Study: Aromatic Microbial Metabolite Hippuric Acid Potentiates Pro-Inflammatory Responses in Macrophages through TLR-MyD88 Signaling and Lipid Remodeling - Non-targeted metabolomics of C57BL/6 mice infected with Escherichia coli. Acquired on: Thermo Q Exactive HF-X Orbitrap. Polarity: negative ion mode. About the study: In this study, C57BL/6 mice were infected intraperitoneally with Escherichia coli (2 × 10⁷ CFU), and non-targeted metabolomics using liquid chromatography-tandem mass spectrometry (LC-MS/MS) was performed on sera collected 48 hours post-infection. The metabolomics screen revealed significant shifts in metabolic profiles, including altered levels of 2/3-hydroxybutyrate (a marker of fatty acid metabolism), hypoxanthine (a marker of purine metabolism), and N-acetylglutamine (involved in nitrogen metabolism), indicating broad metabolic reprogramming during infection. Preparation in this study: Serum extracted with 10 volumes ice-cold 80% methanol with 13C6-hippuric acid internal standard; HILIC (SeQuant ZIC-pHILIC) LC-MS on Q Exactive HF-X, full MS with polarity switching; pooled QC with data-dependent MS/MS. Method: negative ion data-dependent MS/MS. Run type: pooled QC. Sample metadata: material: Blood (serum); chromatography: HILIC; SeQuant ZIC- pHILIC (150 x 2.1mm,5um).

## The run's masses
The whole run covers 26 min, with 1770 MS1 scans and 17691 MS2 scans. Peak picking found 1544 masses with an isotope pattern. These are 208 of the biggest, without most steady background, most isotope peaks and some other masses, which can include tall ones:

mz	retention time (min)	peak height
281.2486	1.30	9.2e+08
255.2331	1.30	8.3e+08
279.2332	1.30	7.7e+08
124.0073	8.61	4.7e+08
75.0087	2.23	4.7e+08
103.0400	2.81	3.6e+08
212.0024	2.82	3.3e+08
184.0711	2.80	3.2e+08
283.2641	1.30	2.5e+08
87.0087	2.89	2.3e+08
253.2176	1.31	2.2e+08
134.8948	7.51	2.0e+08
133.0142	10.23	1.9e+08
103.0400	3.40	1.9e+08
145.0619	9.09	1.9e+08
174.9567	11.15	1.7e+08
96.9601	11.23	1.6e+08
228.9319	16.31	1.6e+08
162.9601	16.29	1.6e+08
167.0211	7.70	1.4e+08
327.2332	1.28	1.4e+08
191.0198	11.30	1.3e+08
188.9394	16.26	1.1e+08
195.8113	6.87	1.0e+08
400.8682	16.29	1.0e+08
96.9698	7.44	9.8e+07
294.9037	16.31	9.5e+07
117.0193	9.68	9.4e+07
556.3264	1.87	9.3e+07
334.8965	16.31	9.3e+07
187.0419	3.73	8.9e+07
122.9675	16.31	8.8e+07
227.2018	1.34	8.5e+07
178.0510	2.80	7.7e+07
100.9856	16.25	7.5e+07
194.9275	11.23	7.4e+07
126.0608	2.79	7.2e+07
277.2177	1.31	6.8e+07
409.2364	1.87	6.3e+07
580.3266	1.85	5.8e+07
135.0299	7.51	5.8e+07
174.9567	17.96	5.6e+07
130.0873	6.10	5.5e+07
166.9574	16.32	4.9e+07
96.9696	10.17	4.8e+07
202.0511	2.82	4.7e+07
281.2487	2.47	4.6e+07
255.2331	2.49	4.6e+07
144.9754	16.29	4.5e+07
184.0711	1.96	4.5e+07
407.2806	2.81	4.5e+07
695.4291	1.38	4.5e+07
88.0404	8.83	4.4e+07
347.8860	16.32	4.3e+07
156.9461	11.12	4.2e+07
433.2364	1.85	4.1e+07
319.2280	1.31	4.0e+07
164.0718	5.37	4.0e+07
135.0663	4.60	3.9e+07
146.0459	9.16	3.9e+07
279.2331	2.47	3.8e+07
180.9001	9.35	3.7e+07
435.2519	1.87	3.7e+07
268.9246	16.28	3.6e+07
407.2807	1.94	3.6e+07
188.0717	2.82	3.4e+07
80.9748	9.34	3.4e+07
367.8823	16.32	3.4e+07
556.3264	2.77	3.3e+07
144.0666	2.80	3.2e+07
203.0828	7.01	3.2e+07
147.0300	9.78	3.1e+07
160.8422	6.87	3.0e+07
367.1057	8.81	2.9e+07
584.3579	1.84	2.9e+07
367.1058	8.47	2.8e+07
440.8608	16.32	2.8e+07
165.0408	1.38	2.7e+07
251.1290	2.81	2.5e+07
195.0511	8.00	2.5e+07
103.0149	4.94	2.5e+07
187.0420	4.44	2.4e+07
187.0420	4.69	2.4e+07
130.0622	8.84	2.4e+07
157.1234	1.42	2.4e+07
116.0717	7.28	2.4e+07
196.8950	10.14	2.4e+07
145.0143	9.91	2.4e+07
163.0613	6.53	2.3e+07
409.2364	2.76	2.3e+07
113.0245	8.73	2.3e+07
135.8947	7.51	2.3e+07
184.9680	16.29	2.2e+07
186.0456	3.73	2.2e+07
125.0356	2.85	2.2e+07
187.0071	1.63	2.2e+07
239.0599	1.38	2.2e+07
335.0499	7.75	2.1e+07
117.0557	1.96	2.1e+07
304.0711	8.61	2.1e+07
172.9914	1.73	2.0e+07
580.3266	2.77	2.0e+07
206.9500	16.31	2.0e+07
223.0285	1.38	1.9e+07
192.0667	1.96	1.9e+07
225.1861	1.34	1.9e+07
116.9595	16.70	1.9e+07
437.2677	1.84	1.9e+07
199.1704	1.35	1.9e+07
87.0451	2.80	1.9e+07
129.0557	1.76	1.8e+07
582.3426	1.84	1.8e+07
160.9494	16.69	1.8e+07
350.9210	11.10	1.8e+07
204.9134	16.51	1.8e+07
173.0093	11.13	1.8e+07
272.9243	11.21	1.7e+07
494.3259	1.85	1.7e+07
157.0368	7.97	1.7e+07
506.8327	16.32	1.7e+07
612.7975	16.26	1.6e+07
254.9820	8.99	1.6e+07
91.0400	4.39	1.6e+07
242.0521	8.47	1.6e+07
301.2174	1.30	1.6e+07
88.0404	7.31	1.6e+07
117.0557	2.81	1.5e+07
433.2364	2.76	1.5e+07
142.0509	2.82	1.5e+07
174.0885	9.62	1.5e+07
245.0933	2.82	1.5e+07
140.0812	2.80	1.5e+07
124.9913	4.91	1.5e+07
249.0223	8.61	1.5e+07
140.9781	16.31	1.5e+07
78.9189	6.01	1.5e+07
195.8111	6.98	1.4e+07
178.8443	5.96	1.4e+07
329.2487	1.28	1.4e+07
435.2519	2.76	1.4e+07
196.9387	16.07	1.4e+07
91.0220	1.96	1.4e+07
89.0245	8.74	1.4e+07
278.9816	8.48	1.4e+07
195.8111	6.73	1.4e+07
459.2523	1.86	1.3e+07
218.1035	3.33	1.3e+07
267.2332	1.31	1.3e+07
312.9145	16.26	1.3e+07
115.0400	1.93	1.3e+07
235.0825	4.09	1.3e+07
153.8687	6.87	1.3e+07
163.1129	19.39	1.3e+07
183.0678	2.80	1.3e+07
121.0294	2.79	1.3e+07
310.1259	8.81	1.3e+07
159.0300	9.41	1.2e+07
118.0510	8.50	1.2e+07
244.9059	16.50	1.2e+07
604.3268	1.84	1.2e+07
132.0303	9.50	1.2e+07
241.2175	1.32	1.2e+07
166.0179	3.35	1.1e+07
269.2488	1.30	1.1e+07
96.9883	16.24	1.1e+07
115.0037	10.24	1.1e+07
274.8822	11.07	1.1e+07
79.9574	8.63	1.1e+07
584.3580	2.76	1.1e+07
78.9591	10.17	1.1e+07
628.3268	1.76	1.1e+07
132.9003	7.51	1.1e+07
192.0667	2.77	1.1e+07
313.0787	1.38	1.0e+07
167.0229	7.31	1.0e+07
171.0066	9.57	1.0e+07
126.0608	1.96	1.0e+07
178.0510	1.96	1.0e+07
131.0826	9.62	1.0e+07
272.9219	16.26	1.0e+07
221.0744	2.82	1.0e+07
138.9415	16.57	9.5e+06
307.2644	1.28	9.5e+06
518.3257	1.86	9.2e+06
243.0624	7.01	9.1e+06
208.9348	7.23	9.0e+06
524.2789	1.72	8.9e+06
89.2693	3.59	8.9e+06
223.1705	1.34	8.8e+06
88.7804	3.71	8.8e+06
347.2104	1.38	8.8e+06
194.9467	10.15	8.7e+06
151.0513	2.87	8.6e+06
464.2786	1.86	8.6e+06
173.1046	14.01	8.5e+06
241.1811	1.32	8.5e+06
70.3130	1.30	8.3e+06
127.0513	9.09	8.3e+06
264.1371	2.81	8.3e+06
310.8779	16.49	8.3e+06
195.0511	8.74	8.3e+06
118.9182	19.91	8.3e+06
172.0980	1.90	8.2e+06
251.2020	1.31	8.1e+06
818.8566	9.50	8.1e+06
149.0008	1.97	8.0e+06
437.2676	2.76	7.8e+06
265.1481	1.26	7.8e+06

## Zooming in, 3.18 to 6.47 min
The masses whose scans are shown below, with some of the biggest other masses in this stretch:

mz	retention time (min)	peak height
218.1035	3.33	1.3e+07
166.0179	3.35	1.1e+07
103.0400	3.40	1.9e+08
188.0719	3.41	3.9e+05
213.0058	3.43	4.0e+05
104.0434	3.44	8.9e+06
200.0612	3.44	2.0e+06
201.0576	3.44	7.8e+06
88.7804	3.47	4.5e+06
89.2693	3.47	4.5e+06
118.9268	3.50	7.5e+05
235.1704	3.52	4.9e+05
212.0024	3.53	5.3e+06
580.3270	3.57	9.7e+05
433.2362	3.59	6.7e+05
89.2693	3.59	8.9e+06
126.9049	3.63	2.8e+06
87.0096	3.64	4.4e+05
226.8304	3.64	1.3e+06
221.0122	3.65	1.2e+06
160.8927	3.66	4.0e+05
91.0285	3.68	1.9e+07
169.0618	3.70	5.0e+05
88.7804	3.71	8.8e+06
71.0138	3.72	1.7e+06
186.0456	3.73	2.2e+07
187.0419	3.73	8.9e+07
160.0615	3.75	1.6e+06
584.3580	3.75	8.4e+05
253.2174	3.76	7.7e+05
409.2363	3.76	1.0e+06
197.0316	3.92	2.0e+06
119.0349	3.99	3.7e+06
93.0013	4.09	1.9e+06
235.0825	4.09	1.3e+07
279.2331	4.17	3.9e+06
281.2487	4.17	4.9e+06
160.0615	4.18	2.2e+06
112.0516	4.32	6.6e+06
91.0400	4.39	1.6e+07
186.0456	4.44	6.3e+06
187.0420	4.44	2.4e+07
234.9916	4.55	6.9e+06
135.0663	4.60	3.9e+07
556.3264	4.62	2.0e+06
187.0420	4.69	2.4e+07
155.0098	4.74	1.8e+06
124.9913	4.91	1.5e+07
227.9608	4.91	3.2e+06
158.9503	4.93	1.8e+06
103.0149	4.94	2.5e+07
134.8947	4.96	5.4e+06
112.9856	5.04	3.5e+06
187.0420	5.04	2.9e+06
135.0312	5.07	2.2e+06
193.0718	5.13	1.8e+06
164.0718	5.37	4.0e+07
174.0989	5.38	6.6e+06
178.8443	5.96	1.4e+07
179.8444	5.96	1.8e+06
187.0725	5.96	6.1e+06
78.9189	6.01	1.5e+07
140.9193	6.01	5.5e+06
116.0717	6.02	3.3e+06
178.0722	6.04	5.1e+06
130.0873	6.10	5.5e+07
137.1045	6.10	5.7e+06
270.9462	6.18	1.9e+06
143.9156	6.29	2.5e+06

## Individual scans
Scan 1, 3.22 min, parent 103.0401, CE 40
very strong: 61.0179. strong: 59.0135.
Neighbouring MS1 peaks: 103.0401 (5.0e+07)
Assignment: Composition C4H7O3-; not identified further. This scan alone may not settle the call. Much of the strong signal is not assigned to this ion.

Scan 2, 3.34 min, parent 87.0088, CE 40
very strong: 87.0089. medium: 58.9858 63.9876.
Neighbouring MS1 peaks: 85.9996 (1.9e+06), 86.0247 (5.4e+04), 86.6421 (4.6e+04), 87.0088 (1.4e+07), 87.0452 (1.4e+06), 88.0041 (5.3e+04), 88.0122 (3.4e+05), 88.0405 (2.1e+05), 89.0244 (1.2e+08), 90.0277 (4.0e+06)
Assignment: Composition C3H3O3-; not identified further. Possibly formed in the source.

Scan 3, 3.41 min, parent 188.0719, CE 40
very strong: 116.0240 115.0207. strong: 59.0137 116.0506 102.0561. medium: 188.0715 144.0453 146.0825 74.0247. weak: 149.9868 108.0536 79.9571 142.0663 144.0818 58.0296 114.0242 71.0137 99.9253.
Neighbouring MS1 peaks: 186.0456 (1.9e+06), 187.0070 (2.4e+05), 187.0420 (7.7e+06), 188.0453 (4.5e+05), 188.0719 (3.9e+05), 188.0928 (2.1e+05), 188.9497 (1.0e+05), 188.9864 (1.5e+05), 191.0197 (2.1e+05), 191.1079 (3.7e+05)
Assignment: Composition C11H10NO2-; not identified further. The spectrum may be mixed.

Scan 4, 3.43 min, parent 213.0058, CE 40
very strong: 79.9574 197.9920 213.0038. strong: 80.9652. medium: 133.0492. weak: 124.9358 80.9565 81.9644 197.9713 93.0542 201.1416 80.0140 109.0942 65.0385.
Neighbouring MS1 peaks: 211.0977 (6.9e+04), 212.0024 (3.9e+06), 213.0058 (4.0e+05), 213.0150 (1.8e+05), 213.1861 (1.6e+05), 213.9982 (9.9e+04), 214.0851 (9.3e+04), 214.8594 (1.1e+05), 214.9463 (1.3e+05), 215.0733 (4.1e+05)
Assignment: [M-H]- of C8H7NO4S; best candidate, uncertain: Indoxyl sulfate, O=S(=O)(O)Oc1c[nH]c2ccccc12. Class: Organic sulfuric acids and derivatives. The selected precursor is its M+1 isotope peak.

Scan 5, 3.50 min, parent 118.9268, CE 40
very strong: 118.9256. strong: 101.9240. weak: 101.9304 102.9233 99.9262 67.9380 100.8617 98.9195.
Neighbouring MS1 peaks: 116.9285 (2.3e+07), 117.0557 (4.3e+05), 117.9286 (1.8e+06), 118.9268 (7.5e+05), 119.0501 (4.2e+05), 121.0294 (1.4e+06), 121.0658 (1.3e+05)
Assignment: Likely inorganic or metal-containing ion.

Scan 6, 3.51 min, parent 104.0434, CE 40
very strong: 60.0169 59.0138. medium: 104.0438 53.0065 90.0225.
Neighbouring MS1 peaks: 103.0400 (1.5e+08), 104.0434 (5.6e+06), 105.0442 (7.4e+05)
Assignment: Composition C4H7O3-; not identified further. The selected precursor is its M+1 isotope peak.

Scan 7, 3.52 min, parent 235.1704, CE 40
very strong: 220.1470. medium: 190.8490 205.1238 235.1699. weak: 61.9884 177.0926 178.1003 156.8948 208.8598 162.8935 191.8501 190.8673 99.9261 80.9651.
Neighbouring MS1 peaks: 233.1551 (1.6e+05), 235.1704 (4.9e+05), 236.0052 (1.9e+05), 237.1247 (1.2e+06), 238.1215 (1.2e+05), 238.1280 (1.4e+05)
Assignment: Formula candidates: C15H23O2- 0.85. The first would be C15H24O2 as [M-H]-. Under C15H23O2-: fragment formulas: 205.1238 C13H17O2-, 177.0926 C11H13O2-. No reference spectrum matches.

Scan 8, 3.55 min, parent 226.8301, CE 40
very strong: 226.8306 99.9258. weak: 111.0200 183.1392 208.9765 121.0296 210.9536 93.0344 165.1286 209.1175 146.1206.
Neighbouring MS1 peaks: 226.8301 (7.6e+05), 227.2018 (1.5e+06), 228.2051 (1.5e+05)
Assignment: Likely inorganic or metal-containing ion. The spectrum may be mixed.

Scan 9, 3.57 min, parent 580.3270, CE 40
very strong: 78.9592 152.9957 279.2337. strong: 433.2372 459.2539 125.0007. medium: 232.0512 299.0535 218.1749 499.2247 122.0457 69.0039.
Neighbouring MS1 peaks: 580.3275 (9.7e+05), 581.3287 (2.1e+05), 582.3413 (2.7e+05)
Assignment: Formula candidates: C27H51NO10P- 0.43. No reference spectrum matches.

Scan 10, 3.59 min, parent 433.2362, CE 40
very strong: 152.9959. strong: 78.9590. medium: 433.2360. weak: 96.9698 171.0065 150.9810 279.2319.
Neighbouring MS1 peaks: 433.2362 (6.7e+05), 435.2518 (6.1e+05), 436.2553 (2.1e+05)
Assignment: C21H38O7P-; most likely C21H39O7P as [M-H]-. No structure assigned. Class: Glycerophospholipids.
Peaks: 78.9590 = O3P-; 96.9698 = H2O4P-; 152.9959 = C3H6O5P-; 433.2360 = C21H38O7P- precursor

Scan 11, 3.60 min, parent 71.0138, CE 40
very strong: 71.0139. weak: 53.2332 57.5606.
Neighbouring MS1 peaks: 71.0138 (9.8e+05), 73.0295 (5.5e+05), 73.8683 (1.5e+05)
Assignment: Composition C3H3O2-; not identified further. Possibly formed in the source.

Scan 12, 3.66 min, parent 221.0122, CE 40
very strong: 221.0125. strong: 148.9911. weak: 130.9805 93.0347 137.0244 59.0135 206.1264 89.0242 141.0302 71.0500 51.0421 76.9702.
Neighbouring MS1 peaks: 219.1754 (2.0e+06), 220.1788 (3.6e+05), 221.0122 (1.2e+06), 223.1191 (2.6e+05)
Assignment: Formula candidates: C7H9O6S- 0.60; C10H6ClN2O2- 0.17. The first would be C7H10O6S as [M-H]-. Under C7H9O6S-: fragments: 148.9911 C4H5O4S-, 137.0244 C7H5O3-, 130.9805 C4H3O3S-, 93.0347 C6H5O-, 89.0242 C3H5O3-, 59.0135 C2H3O2-. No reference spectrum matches.

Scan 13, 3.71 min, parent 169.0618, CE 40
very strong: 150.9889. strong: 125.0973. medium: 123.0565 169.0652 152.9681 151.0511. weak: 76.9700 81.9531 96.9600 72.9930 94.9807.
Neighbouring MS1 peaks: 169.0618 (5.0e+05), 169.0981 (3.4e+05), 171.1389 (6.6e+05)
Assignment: Mass differences fit H2O to 151.0511, CH2O2 to 123.0565. Formula: undetermined. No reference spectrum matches.

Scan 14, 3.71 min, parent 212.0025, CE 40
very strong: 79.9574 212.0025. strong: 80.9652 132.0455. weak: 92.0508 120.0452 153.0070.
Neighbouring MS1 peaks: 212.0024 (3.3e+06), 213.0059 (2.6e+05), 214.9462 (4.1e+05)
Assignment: [M-H]- of Indoxyl sulfate (C8H7NO4S); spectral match. O=S(=O)(O)Oc1c[nH]c2ccccc12 Stereochemistry is not determined. (Organic acids and derivatives > Organic sulfuric acids and derivatives).
Peaks: 80.9652 = HO3S-; 92.0508 = C6H6N-; 120.0452 = C7H6NO-; 132.0455 = C8H6NO- (piece *Oc1c[nH]c2ccccc12); 212.0025 = C8H6NO4S- precursor

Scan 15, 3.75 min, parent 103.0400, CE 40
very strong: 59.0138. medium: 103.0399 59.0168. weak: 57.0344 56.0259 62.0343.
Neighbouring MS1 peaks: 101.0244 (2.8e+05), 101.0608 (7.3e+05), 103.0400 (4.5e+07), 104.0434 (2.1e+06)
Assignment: Composition C4H7O3-; not identified further.
Peaks: 57.0344 = C3H5O-; 59.0138 = C2H3O2-; 103.0399 = C4H7O3- precursor

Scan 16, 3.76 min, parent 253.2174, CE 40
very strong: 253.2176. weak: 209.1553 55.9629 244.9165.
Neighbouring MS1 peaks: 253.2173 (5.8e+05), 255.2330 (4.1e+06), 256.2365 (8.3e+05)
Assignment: C16H29O2-; most likely C16H30O2 as [M-H]-. No structure assigned.

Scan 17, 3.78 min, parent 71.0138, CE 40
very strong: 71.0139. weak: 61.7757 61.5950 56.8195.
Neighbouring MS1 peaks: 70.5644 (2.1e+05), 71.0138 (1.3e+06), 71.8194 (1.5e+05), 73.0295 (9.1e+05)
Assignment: Composition C3H3O2-; not identified further. Possibly formed in the source.

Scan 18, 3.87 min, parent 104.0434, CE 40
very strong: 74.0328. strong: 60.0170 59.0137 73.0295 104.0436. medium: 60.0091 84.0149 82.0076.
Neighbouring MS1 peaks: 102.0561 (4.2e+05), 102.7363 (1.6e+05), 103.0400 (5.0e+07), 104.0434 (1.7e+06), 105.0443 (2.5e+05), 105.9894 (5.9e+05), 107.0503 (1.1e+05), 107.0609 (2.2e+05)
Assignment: Composition C4H7O3-; not identified further. The selected precursor is its M+1 isotope peak.

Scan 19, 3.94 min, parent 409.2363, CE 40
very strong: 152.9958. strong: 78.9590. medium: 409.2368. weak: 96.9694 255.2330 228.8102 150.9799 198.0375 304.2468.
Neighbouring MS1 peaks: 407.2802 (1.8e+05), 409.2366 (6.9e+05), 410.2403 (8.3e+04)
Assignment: Composition C19H38O7P-; not identified further. Class: Glycerophospholipids.
Peaks: 78.9590 = O3P-; 96.9694 = H2O4P-; 152.9958 = C3H6O5P-; 409.2368 = C19H38O7P- precursor

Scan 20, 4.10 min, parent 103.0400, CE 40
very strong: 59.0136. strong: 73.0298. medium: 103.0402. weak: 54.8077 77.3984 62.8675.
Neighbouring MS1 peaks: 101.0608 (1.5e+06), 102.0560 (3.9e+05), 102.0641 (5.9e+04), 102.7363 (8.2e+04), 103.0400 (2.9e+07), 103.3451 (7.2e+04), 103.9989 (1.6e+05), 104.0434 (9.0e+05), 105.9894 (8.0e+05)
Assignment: Composition C4H7O3-; not identified further.
Peaks: 59.0136 = C2H3O2-; 73.0298 = C3H5O2-; 103.0402 = C4H7O3- precursor

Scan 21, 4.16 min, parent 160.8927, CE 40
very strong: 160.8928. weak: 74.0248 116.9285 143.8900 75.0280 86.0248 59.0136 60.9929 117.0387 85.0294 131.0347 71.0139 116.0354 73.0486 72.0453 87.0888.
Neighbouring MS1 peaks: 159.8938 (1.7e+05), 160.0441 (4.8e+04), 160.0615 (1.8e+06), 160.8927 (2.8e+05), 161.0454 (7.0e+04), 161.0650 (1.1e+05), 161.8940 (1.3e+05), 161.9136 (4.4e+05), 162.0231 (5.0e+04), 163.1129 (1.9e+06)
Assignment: Formula: undetermined. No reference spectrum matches.

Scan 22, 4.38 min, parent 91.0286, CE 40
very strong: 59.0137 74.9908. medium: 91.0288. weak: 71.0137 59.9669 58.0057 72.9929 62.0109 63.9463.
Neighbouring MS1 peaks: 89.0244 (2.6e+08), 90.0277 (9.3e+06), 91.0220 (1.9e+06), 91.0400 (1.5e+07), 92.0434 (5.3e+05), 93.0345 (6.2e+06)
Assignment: Formula: undetermined. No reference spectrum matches. The spectrum may be mixed.

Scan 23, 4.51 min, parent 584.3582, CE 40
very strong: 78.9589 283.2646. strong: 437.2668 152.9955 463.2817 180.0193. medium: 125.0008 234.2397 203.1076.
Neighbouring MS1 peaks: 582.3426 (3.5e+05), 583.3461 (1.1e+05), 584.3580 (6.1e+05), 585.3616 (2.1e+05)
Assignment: Formula: undetermined. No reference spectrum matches.

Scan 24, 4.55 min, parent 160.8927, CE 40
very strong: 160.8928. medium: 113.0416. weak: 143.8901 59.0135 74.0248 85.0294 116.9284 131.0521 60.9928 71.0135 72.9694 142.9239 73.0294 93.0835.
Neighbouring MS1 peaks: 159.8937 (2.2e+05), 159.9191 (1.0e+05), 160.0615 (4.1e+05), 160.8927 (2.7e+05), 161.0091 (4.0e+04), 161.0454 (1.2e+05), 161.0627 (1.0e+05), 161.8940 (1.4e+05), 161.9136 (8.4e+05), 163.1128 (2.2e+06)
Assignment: Formula: undetermined. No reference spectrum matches.

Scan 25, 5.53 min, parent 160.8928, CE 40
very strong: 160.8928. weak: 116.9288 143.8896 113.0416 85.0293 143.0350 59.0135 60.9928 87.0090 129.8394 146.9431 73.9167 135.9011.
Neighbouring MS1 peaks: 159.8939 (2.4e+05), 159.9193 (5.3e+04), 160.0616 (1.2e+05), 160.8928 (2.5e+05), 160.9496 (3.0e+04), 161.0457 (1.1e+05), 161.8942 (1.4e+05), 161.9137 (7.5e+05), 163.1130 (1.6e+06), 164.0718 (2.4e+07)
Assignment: Formula: undetermined. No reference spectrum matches.

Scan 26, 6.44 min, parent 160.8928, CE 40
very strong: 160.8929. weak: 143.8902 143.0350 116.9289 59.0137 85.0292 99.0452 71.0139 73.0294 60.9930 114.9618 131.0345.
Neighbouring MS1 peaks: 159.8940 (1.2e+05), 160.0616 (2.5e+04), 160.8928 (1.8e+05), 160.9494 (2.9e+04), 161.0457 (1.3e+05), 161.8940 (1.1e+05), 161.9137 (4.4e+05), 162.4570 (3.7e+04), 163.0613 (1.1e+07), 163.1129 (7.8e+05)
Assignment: Formula: undetermined. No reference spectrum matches.

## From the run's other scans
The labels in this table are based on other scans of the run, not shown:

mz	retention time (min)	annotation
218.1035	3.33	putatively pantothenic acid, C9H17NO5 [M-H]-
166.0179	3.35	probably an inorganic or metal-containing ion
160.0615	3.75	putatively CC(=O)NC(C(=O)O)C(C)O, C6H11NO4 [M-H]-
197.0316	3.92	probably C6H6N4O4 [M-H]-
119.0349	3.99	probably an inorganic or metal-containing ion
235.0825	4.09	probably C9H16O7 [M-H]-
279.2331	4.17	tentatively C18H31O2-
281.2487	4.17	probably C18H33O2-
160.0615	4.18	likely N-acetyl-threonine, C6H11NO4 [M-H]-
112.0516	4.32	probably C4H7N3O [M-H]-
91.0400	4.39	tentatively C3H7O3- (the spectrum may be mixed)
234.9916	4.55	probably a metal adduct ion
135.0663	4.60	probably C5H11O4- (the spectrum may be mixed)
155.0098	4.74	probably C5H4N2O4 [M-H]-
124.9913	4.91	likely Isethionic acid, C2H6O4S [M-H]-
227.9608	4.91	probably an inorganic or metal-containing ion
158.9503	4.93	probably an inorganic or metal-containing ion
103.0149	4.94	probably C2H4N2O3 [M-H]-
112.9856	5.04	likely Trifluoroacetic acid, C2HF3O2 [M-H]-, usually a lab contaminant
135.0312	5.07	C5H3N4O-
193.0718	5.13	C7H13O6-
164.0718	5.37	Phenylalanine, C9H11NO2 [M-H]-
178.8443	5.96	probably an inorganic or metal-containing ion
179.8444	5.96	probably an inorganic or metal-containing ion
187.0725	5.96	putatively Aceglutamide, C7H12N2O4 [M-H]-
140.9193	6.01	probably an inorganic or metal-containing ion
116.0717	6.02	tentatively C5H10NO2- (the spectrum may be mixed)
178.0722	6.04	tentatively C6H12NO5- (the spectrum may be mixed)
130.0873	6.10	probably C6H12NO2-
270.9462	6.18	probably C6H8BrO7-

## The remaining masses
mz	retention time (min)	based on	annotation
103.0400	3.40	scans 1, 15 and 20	probably C4H7O3- (the spectrum may be mixed)
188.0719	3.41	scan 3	probably C11H10NO2- (the spectrum may be mixed)
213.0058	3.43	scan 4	perhaps an isotope peak of C8H6NO4S-
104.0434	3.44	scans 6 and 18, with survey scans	probably an isotope peak of 103.0400
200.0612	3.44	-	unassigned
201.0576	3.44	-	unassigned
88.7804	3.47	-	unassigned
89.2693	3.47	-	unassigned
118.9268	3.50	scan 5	probably an inorganic or metal-containing ion
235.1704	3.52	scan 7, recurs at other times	unassigned (perhaps background, or a peak's tail)
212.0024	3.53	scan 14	putatively Indoxyl sulfate, C8H7NO4S [M-H]-
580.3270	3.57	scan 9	unassigned
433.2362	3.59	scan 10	probably C21H39O7P [M-H]-
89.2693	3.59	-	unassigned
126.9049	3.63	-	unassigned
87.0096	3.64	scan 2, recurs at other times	probably C3H3O3- (perhaps background, or a peak's tail)
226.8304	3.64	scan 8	probably an inorganic or metal-containing ion
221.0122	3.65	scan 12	unassigned
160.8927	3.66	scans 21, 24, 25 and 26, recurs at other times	unassigned (perhaps background, or a peak's tail)
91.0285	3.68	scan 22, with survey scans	probably an isotope peak of 89.0244
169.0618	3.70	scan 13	unassigned
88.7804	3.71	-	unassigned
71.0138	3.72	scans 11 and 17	probably C3H3O2-
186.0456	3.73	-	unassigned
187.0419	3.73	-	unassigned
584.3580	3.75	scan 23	unassigned
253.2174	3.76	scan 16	probably C16H30O2 [M-H]-
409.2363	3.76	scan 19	C19H38O7P-
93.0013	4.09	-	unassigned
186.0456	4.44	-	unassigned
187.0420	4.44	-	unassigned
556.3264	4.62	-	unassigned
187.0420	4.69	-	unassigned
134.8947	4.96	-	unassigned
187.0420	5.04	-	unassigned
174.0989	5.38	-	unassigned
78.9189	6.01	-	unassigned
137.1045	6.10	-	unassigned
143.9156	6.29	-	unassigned